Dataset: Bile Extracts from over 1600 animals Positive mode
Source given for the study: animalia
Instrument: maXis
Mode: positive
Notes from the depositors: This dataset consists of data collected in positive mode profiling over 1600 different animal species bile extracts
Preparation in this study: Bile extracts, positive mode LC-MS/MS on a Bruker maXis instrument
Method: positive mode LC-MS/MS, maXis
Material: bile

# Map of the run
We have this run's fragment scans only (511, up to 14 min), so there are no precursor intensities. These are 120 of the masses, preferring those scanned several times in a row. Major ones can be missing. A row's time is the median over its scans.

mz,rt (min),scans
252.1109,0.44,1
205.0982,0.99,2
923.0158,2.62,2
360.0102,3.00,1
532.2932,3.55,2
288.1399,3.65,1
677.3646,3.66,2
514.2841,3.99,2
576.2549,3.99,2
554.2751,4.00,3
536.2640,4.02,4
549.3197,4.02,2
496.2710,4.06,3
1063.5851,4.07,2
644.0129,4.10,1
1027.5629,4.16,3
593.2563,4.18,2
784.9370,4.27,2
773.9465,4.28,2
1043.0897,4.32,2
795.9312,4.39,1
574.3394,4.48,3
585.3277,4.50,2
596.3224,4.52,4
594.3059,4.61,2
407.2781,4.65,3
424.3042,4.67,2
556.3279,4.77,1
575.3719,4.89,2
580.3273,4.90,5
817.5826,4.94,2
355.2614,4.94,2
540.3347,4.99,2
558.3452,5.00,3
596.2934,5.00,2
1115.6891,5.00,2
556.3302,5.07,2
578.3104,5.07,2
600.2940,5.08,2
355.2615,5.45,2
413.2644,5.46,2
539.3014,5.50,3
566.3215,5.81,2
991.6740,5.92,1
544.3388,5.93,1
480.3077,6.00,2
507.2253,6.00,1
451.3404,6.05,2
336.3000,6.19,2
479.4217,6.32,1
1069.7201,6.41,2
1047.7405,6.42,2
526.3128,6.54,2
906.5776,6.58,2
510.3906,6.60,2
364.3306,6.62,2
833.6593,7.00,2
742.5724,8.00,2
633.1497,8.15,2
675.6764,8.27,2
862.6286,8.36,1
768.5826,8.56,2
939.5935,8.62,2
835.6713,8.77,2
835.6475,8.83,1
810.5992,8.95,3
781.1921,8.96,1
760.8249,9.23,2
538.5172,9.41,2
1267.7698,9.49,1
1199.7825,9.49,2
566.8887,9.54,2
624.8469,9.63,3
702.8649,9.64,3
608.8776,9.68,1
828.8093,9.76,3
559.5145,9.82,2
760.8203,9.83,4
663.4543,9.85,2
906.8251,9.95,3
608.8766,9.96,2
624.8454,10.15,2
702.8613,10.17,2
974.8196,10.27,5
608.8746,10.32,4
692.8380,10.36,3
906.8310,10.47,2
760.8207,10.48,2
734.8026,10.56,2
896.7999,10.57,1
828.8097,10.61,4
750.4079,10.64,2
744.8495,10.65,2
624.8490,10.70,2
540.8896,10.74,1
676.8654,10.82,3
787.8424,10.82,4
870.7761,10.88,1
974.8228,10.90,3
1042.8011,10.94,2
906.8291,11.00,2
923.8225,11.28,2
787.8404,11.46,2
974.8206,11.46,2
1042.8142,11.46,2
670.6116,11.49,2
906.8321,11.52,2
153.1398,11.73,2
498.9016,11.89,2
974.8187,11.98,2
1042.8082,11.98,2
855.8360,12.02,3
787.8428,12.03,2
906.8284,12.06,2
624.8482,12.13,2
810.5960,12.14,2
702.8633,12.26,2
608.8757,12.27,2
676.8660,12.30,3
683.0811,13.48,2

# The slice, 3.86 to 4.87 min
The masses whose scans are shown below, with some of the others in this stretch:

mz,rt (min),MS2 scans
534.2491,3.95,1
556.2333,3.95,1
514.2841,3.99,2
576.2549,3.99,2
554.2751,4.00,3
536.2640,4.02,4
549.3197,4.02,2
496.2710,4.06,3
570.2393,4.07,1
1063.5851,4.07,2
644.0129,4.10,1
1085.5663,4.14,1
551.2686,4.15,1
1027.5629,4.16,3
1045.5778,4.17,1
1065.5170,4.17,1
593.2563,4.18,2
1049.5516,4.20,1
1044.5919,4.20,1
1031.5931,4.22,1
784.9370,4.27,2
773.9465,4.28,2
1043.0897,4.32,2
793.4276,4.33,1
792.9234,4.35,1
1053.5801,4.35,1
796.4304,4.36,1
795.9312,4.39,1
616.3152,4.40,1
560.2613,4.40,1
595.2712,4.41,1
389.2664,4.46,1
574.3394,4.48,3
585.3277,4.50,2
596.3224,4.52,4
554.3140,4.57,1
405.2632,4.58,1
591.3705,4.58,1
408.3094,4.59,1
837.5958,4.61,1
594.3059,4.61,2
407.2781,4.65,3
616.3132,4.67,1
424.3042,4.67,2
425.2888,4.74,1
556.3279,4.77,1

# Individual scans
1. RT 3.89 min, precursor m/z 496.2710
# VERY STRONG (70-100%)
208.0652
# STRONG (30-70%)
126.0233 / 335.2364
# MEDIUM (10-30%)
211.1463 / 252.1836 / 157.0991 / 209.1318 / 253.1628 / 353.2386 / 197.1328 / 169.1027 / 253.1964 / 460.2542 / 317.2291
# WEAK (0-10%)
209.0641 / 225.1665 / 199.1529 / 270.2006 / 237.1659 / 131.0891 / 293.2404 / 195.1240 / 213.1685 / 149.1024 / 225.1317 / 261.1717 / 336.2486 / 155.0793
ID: Ion formula C26H42NO6S+; adduct and structure open. Likely class: Steroids and steroid derivatives.
Candidates, with the chance of each: 0.06 CC(CCC(=O)NCCS(=O)(=O)O)C1C(O)CC2C3C(O)CC4CC(=O)CCC4(C)C3CCC21C as [M+H-H2O]+ (in silico) | 0.06 CC(CCC(=O)NCCS(=O)(=O)O)C1CC=C2C3=C(CC(O)C21C)C1(C)CCC(O)CC1CC3 as [M+H]+ (in silico) | 0.88 none of these
Peak formulas, by exact mass: 460.2542: C26H38NO4S+ loss of 2 H2O | 353.2386: C17H37O5S+ loss of C9H5NO | 335.2364: C24H31O+ | 261.1717: C13H25O5+ | 253.1964: C19H25+ | 253.1628: C15H25OS+ | 252.1836: C11H26NO5+ | 237.1659: C18H21+ | 225.1317: C13H21OS+ | 213.1685: C13H25S+ | 209.1318: C16H17+ | 209.0641: C11H13O2S+ | 208.0652: C7H14NO4S+ | 199.1529: C12H23S+ | 197.1328: C15H17+ | 195.1240: C8H19O5+ | 169.1027: C13H13+ | 131.0891: C7H15S+ | 126.0233: C2H8NO3S+

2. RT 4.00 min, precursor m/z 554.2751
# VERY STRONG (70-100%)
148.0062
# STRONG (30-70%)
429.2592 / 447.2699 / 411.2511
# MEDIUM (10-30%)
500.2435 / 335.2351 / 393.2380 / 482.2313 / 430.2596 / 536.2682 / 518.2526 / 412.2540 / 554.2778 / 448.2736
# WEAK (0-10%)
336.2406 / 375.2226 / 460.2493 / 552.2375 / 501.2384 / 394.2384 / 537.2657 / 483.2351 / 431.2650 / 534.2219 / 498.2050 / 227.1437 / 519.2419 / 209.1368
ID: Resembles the [M+Na]+ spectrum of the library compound (CC(CCC(=O)NCCS(=O)(=O)O)C1C(O)CC2C3C(O)CC4CC(O)CCC4(C)C3CCC21C, m/z 538.2809); the precursor differs by +O. That gives C26H45NO8S ([M+Na]+). The scaffold is a hypothesis.
Peak formulas, by exact mass: 554.2778: precursor | 536.2682: C26H43NNaO7S+ loss of H2O | 447.2699: C24H40NaO6+ loss of C2H5NO2S | 429.2592: C24H38NaO5+ loss of C2H7NO3S | 209.1368: C13H21S+ | 148.0062: C4H6NO3S+

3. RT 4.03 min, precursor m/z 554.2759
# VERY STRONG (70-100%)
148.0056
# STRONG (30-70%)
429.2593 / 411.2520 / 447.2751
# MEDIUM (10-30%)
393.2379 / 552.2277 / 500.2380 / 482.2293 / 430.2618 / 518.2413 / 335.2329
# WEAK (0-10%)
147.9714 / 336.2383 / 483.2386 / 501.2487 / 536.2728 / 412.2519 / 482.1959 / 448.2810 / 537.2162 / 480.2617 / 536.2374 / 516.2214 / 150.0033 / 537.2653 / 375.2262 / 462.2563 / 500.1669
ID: Likely formula C26H45NO8S ([M+Na]+, ion C26H45NNaO8S+). Likely class: Steroids and steroid derivatives.
Peak formulas, by exact mass: 501.2487: C23H42NaO8S+ loss of C3H3N | 483.2386: C23H40NaO7S+ loss of C3H5NO | 462.2563: C22H40NO7S+ loss of C4H5NaO | 429.2593: C24H38NaO5+ loss of C2H7NO3S | 150.0033: C3H4NO6+ | 147.9714: C3H2NO4S+

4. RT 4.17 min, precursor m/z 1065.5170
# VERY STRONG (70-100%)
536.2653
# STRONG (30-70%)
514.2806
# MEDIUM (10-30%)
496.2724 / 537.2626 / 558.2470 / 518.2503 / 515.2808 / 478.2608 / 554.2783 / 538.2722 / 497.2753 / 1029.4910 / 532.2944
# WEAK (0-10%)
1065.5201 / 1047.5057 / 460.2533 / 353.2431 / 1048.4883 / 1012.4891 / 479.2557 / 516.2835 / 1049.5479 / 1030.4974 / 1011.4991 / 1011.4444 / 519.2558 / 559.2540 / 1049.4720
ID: Tentative composition C52H86KN2O14S2+. This ion alone may not settle the call. Some main peaks are unassigned, so the spectrum may be mixed.

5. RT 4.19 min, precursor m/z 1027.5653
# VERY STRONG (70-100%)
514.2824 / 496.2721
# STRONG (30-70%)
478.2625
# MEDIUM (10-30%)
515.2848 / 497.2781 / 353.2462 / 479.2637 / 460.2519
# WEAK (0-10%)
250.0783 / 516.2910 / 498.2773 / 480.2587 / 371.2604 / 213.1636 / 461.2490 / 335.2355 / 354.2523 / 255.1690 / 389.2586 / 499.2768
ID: Ion formula C52H87N2O14S2+; adduct and structure open. Likely class: Steroids and steroid derivatives.
Peak formulas, by exact mass: 213.1636: C16H21+

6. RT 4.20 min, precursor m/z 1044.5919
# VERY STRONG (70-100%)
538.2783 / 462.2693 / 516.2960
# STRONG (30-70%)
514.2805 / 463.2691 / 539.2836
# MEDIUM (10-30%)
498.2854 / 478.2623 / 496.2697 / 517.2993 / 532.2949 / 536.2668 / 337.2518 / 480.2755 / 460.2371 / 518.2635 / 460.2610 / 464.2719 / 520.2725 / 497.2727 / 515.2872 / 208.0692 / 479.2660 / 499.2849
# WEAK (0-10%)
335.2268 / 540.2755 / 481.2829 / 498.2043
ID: Tentative composition C52H90N3O14S2+. This ion alone may not settle the call.
Peak formulas, by exact mass: 335.2268: C17H35O4S+

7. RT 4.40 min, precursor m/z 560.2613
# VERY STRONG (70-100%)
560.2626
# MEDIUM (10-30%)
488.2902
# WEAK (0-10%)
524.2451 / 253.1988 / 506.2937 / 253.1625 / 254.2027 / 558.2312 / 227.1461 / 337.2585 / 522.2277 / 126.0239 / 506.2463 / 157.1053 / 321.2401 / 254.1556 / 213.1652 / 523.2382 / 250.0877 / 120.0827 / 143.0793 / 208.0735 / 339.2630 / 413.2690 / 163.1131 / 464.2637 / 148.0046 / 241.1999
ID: Losses from the precursor: 2 H2O to 524.2451. No confident formula. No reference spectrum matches.

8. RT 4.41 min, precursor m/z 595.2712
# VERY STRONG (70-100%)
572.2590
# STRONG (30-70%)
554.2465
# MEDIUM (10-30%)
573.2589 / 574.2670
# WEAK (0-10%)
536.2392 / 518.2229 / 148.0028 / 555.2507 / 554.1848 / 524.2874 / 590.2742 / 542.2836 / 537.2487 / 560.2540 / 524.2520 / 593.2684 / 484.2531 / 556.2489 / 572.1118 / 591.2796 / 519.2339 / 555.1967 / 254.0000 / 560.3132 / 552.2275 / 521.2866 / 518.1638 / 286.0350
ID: Tentative composition C29H48KO8S+. This ion alone may not settle the call. Some main peaks are unassigned, so the spectrum may be mixed.

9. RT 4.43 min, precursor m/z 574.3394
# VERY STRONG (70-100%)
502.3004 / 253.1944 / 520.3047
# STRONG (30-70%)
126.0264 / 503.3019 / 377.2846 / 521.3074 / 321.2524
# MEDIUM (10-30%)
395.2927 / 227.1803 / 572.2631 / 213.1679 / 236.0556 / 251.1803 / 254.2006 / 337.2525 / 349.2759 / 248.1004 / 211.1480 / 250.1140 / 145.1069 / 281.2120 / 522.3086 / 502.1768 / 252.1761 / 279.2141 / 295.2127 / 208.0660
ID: [M+H]+ of C29H51NO8S; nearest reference CC(CCC(O)C(C)C(=O)NCCS(=O)(=O)O)C1CCC2C3C(O)CC4CC(O)CCC4(C)C3CC(O)C12C, or a close isomer.
Peak formulas, by exact mass: 503.3019: C26H47O7S+ loss of C3H5NO | 502.3004: C29H44NO4S+ | 395.2927: C27H39O2+ | 377.2846: C27H37O+ | 253.1944: C19H25+ | 227.1803: C17H23+ | 213.1679: C13H25S+ | 211.1480: C16H19+

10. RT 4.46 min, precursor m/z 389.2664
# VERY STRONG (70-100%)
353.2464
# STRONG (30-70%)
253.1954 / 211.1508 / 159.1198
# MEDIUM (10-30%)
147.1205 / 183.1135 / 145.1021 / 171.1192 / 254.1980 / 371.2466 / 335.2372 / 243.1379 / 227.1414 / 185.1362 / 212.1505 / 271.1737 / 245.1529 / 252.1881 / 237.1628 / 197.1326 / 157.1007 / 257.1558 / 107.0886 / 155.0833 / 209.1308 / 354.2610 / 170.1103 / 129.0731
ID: Ion formula C24H37O4+; adduct and structure open. A better scan would help confirm this.
Candidates, with the chance of each: 0.06 3alpha,12alpha-Dihydroxy-5beta-chola-7,14-dien-24-oic Acid, CC(CCC(=O)O)C1CC=C2C3=CCC4CC(O)CCC4(C)C3CC(O)C21C as [M+H]+ | 0.04 7-Ketodeoxycholic acid, CC(CCC(=O)O)C1CCC2C3C(=O)CC4CC(O)CCC4(C)C3CC(O)C12C as [M+H-H2O]+ | 0.90 none of these
Peak formulas, by exact mass: 353.2464: C24H33O2+ loss of 2 H2O | 335.2372: C24H31O+ loss of 3 H2O | 257.1558: C17H21O2+ loss of C7H16O2 | 253.1954: C19H25+ loss of C5H12O4 | 245.1529: C16H21O2+ loss of C8H16O2 | 243.1379: C16H19O2+ loss of C8H18O2 | 211.1508: C16H19+ loss of C8H18O4 | 197.1326: C15H17+ loss of C9H20O4 | 157.1007: C12H13+ | 145.1021: C11H13+

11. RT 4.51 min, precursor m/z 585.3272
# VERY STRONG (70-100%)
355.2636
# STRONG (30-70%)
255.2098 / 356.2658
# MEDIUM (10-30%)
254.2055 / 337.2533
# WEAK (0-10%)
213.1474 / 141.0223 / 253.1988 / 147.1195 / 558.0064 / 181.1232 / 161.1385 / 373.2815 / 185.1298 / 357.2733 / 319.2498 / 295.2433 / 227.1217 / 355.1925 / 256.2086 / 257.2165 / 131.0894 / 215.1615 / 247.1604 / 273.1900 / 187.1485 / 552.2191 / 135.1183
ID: Ion formula C30H49O11+; adduct and structure open. Likely class: Steroids and steroid derivatives. A better scan would help confirm this.
Candidates for C30H48O11 [M+H]+, with the chance of each: 0.07 hyocholate 6-O-(beta-glucuronate), CC(CCC(=O)O)C1CCC2C3C(O)C(OC4OC(C(=O)O)C(O)C(O)C4O)C4CC(O)CCC4(C)C3CCC12C | 0.05 CC(CCC(=O)O)C1CCC2C3C(OC4OC(C(=O)O)C(O)C(O)C4O)C(O)C4CC(O)CCC4(C)C3CCC12C | 0.88 none of these
Peak formulas, by exact mass: 355.2636: C24H35O2+ | 319.2498: C17H35O5+ | 295.2433: C22H31+ | 255.2098: C19H27+ | 181.1232: C11H17O2+

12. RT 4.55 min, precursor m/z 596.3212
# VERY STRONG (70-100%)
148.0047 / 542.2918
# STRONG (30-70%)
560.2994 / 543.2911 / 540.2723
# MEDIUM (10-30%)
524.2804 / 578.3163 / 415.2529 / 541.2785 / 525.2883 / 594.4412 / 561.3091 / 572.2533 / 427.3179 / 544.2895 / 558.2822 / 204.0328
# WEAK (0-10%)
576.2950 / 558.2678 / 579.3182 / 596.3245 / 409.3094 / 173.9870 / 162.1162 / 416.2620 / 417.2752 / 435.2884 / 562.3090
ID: Appears at about the same time as scan 9, and the two masses fit one molecule, C29H51NO8S, as [M+H]+ there and [M+Na]+ here. Level 3: C29H51NO8S | [M+Na]+ | CC(CCC(O)C(C)C(=O)NCCS(=O)(=O)O)C1CCC2C3C(O)CC4CC(O)CCC4(C)C3CC(O)C12C or isomer.
Peak formulas, by exact mass: 596.3245: precursor | 578.3163: C29H49NNaO7S+ loss of H2O | 544.2895: C25H47NNaO8S+ loss of C4H4 | 427.3179: C26H44NaO3+ loss of C3H7NO5S | 204.0328: C7H10NO4S+ | 173.9870: C5H4NO4S+

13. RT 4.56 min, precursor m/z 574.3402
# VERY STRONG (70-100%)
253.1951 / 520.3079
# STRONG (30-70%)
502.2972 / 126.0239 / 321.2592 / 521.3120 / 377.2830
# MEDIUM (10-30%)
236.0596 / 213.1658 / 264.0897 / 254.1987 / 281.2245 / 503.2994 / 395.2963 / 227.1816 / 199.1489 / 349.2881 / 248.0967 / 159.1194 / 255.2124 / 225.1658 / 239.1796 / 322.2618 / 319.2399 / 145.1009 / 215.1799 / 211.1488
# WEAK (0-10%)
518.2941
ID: Level 2: C29H51NO8S | [M+H]+ | CC(CCC(O)C(C)C(=O)NCCS(=O)(=O)O)C1CCC2C3C(O)CC4CC(O)CCC4(C)C3CC(O)C12C.
Peak formulas, by exact mass: 377.2830: C27H37O+ | 349.2881: C26H37+ | 255.2124: C19H27+ | 253.1951: C19H25+ | 248.0967: C10H18NO4S+ | 239.1796: C18H23+ | 236.0596: C8H14NO5S+ | 227.1816: C17H23+ | 225.1658: C17H21+ | 215.1799: C16H23+ | 213.1658: C16H21+ | 211.1488: C16H19+ | 199.1489: C15H19+ | 145.1009: C11H13+ | 126.0239: C2H8NO3S+

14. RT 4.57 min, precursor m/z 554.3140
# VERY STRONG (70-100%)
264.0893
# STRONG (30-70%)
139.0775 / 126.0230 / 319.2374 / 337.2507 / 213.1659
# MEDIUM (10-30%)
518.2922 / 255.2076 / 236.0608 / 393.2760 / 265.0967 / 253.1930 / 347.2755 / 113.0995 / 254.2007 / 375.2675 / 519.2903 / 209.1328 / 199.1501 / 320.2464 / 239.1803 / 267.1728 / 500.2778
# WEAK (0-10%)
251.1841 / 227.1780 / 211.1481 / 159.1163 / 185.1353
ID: Ion formula C29H48NO7S+; adduct and structure open. Likely class: Steroids and steroid derivatives.
Peak formulas, by exact mass: 518.2922: C29H44NO5S+ loss of 2 H2O | 375.2675: C27H35O+ | 320.2464: C16H34NO5+ | 251.1841: C16H27S+ | 239.1803: C18H23+ | 236.0608: C8H14NO5S+ | 213.1659: C16H21+ | 211.1481: C16H19+ | 209.1328: C16H17+ | 199.1501: C15H19+ | 185.1353: C11H21S+ | 159.1163: C12H15+ | 126.0230: C2H8NO3S+

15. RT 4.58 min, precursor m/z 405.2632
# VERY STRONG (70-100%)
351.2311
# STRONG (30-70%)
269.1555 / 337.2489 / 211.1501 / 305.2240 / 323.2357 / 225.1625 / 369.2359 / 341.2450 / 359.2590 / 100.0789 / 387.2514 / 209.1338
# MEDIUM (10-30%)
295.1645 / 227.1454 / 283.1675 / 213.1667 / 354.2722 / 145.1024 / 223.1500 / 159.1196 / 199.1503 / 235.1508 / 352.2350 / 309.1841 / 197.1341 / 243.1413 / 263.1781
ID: Likely formula C24H36O5 ([M+H]+, ion C24H37O5+).

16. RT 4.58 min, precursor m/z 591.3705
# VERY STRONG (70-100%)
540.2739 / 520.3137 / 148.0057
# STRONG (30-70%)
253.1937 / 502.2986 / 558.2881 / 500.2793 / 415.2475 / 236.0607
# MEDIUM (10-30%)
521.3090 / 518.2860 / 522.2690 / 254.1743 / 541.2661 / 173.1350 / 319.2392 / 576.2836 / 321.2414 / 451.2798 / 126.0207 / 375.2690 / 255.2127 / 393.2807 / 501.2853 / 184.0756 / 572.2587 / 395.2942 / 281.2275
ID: Tentative composition C29H55N2O8S+. This ion alone may not settle the call.
Peak formulas, by exact mass: 521.3090: C28H45N2O5S+ | 520.3137: C29H46NO5S+ | 502.2986: C29H44NO4S+ | 375.2690: C19H39N2O3S+ | 319.2392: C19H31N2O2+ | 281.2275: C21H29+ | 255.2127: C19H27+ | 254.1743: C14H24NO3+ | 253.1937: C14H25N2O2+ | 236.0607: C8H14NO5S+ | 184.0756: C12H10NO+ | 148.0057: C4H6NO3S+

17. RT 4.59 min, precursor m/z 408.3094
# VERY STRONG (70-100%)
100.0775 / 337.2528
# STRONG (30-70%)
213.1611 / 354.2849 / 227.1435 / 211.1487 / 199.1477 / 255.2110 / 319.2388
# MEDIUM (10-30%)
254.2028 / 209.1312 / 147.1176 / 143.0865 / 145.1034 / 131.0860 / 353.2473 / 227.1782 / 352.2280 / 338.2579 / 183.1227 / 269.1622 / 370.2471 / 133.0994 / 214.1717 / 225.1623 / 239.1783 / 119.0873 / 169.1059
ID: Tentatively CC(CCC(N)=O)C1CCC2C3C(O)CC4CC(O)CCC4(C)C3CC(O)C12C or a related isomer (C24H41NO4, [M+H]+). Some main peaks are unassigned, so the spectrum may be mixed.

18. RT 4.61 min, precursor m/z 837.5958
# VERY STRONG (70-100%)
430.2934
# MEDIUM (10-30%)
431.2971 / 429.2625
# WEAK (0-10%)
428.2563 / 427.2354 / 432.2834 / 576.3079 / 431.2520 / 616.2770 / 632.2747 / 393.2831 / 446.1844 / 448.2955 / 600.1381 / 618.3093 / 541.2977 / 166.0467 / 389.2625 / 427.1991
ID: Appears at about the same time as scan 17, and together they fit one molecule, C24H41NO4, as [M+H]+ there and [2M+Na]+ here. So this ion is probably C48H82N2NaO8+.
Peak formulas, by exact mass: 446.1844: C23H28NO8+

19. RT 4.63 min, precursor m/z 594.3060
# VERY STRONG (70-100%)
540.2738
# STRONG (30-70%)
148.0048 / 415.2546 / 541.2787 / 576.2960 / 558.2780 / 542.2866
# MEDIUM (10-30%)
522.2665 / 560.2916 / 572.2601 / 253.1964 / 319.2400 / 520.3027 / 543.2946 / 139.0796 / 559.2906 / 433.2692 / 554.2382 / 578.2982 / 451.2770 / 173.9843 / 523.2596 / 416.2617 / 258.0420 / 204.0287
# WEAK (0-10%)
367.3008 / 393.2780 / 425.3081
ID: Tentative composition C29H49NNaO8S+. Likely class: Steroids and steroid derivatives.
Peak formulas, by exact mass: 576.2960: C29H47NNaO7S+ loss of H2O | 415.2546: C22H39O5S+ loss of C7H10NNaO3 | 173.9843: C3H5NNaO4S+

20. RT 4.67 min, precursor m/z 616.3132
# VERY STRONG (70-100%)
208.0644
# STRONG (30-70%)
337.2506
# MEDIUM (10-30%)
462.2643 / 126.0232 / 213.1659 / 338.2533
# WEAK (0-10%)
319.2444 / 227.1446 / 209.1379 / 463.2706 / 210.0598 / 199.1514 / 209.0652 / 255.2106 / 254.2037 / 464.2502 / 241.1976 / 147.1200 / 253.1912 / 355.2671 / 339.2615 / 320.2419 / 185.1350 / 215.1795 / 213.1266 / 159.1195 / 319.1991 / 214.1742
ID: Tentative composition C30H50NO10S+. A better scan would help confirm this.
Candidates for C30H49NO10S [M+H]+, with the chance of each: 0.10 CC(CCC(=O)NCCS(=O)(=O)O)C1CCC2C3C(O)CC4CC(OC(=O)CCC(=O)O)CCC4(C)C3CC(O)C12C (in silico) | 0.90 none of these
Peak formulas, by exact mass: 462.2643: C29H36NO4+ | 227.1446: C16H19O+ | 213.1659: C16H21+ | 210.0598: C10H12NO2S+ | 208.0644: C7H14NO4S+ | 199.1514: C12H23S+ | 126.0232: C2H8NO3S+

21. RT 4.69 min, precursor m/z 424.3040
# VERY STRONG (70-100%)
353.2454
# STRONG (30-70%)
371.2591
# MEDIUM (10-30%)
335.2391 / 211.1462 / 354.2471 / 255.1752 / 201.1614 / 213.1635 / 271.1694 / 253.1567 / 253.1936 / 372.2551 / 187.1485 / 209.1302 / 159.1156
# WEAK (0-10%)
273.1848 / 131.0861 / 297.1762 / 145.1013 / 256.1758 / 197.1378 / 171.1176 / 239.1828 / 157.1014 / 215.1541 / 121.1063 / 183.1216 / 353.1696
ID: Ion formula C24H42NO5+; adduct and structure open.

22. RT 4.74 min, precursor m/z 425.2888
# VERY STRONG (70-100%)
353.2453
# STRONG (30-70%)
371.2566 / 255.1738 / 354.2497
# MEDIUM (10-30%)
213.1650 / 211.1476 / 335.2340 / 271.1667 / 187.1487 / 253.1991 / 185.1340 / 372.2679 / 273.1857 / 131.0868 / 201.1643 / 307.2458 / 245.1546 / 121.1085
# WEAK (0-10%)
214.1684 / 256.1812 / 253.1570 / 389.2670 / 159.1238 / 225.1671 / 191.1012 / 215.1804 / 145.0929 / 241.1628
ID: Likely formula C24H40O6 ([M+H]+, ion C24H41O6+).

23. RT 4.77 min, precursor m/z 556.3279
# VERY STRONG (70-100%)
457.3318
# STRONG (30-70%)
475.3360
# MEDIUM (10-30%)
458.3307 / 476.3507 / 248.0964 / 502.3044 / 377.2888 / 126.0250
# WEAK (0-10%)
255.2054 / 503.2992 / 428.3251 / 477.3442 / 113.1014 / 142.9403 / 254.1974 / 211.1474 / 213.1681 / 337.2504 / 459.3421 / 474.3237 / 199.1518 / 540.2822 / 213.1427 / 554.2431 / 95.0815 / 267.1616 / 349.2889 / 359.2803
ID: Tentative composition C29H50NO7S+. Likely class: Steroids and steroid derivatives.
Peak formulas, by exact mass: 502.3044: C29H44NO4S+ loss of 3 H2O | 457.3318: C29H45O4+ | 349.2889: C26H37+ | 248.0964: C10H18NO4S+ | 213.1681: C13H25S+ | 211.1474: C16H19+ | 199.1518: C12H23S+

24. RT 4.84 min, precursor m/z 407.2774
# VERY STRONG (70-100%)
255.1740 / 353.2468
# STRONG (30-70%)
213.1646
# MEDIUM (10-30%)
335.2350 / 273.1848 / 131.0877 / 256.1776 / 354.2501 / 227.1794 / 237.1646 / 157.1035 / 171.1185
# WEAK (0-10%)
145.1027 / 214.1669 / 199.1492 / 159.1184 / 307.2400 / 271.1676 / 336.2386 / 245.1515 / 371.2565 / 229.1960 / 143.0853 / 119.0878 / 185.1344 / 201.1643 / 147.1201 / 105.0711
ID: Ion formula C24H39O5+; adduct and structure open. A better scan would help confirm this.

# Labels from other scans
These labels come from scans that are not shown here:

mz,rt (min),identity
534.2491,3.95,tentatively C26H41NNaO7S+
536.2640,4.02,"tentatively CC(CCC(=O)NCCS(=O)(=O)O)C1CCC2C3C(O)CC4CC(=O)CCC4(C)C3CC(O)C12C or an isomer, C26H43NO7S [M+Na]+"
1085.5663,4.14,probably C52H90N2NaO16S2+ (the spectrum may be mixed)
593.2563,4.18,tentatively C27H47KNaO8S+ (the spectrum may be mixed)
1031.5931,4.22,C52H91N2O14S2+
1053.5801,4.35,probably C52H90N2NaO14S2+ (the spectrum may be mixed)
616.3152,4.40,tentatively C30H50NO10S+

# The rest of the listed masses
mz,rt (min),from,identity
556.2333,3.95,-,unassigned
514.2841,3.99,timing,probably [M+H]+ of the molecule that gives 536.2640 (C26H43NO7S)
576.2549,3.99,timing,probably [M+2Na-H]+ of the molecule that gives 554.2751 (C26H45NO8S)
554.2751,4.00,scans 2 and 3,probably C26H45NO8S [M+Na]+
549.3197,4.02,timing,probably [M+NH4]+ of the molecule that gives 554.2751 (C26H45NO8S)
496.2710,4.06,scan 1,C26H42NO6S+
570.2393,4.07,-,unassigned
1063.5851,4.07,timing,probably [2M+H]+ of the molecule that gives 554.2751 (C26H45NO8S)
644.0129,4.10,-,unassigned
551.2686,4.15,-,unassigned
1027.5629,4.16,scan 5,C52H87N2O14S2+
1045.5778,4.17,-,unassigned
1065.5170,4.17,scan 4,tentatively C52H86KN2O14S2+ (the spectrum may be mixed)
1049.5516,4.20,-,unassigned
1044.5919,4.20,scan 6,tentatively C52H90N3O14S2+
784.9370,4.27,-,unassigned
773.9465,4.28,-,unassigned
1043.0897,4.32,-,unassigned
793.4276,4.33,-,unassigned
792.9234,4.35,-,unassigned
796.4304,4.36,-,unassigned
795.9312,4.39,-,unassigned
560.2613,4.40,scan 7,unassigned
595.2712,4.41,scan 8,tentatively C29H48KO8S+ (the spectrum may be mixed)
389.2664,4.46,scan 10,probably C24H37O4+
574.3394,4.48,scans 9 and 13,"putatively CC(CCC(O)C(C)C(=O)NCCS(=O)(=O)O)C1CCC2C3C(O)CC4CC(O)CCC4(C)C3CC(O)C12C, C29H51NO8S [M+H]+"
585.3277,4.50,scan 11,probably C30H49O11+
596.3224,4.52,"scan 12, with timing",probably [M+Na]+ of the molecule that gives 574.3394 (C29H51NO8S)
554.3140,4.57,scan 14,C29H48NO7S+
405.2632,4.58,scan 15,probably C24H36O5 [M+H]+
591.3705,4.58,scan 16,tentatively C29H55N2O8S+
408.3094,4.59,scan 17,"tentatively CC(CCC(N)=O)C1CCC2C3C(O)CC4CC(O)CCC4(C)C3CC(O)C12C or an isomer, C24H41NO4 [M+H]+ (the spectrum may be mixed)"
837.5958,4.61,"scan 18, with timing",probably [2M+Na]+ of the molecule that gives 408.3094 (C24H41NO4)
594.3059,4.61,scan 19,tentatively C29H49NNaO8S+
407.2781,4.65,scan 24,probably C24H39O5+
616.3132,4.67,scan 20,tentatively C30H50NO10S+
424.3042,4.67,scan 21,probably C24H42NO5+
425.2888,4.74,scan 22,probably C24H40O6 [M+H]+
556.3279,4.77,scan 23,tentatively C29H50NO7S+

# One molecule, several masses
- At 4.00 min, 4 masses probably come from one molecule, C26H45NO8S: 554.2751 [M+Na]+, 549.3197 [M+NH4]+, 576.2549 [M+2Na-H]+ and 1063.5851 [2M+H]+.
- At 4.02 min, 2 masses probably come from one molecule, tentatively CC(CCC(=O)NCCS(=O)(=O)O)C1CCC2C3C(O)CC4CC(=O)CCC4(C)C3CC(O)C12C or an isomer (C26H43NO7S): 536.2640 [M+Na]+ and 514.2841 [M+H]+.
- At 4.48 min, 2 masses probably come from one molecule, putatively CC(CCC(O)C(C)C(=O)NCCS(=O)(=O)O)C1CCC2C3C(O)CC4CC(O)CCC4(C)C3CC(O)C12C (C29H51NO8S): 574.3394 [M+H]+ and 596.3224 [M+Na]+.
- At 4.59 min, 2 masses probably come from one molecule, tentatively CC(CCC(N)=O)C1CCC2C3C(O)CC4CC(O)CCC4(C)C3CC(O)C12C or an isomer (C24H41NO4): 408.3094 [M+H]+ and 837.5958 [2M+Na]+.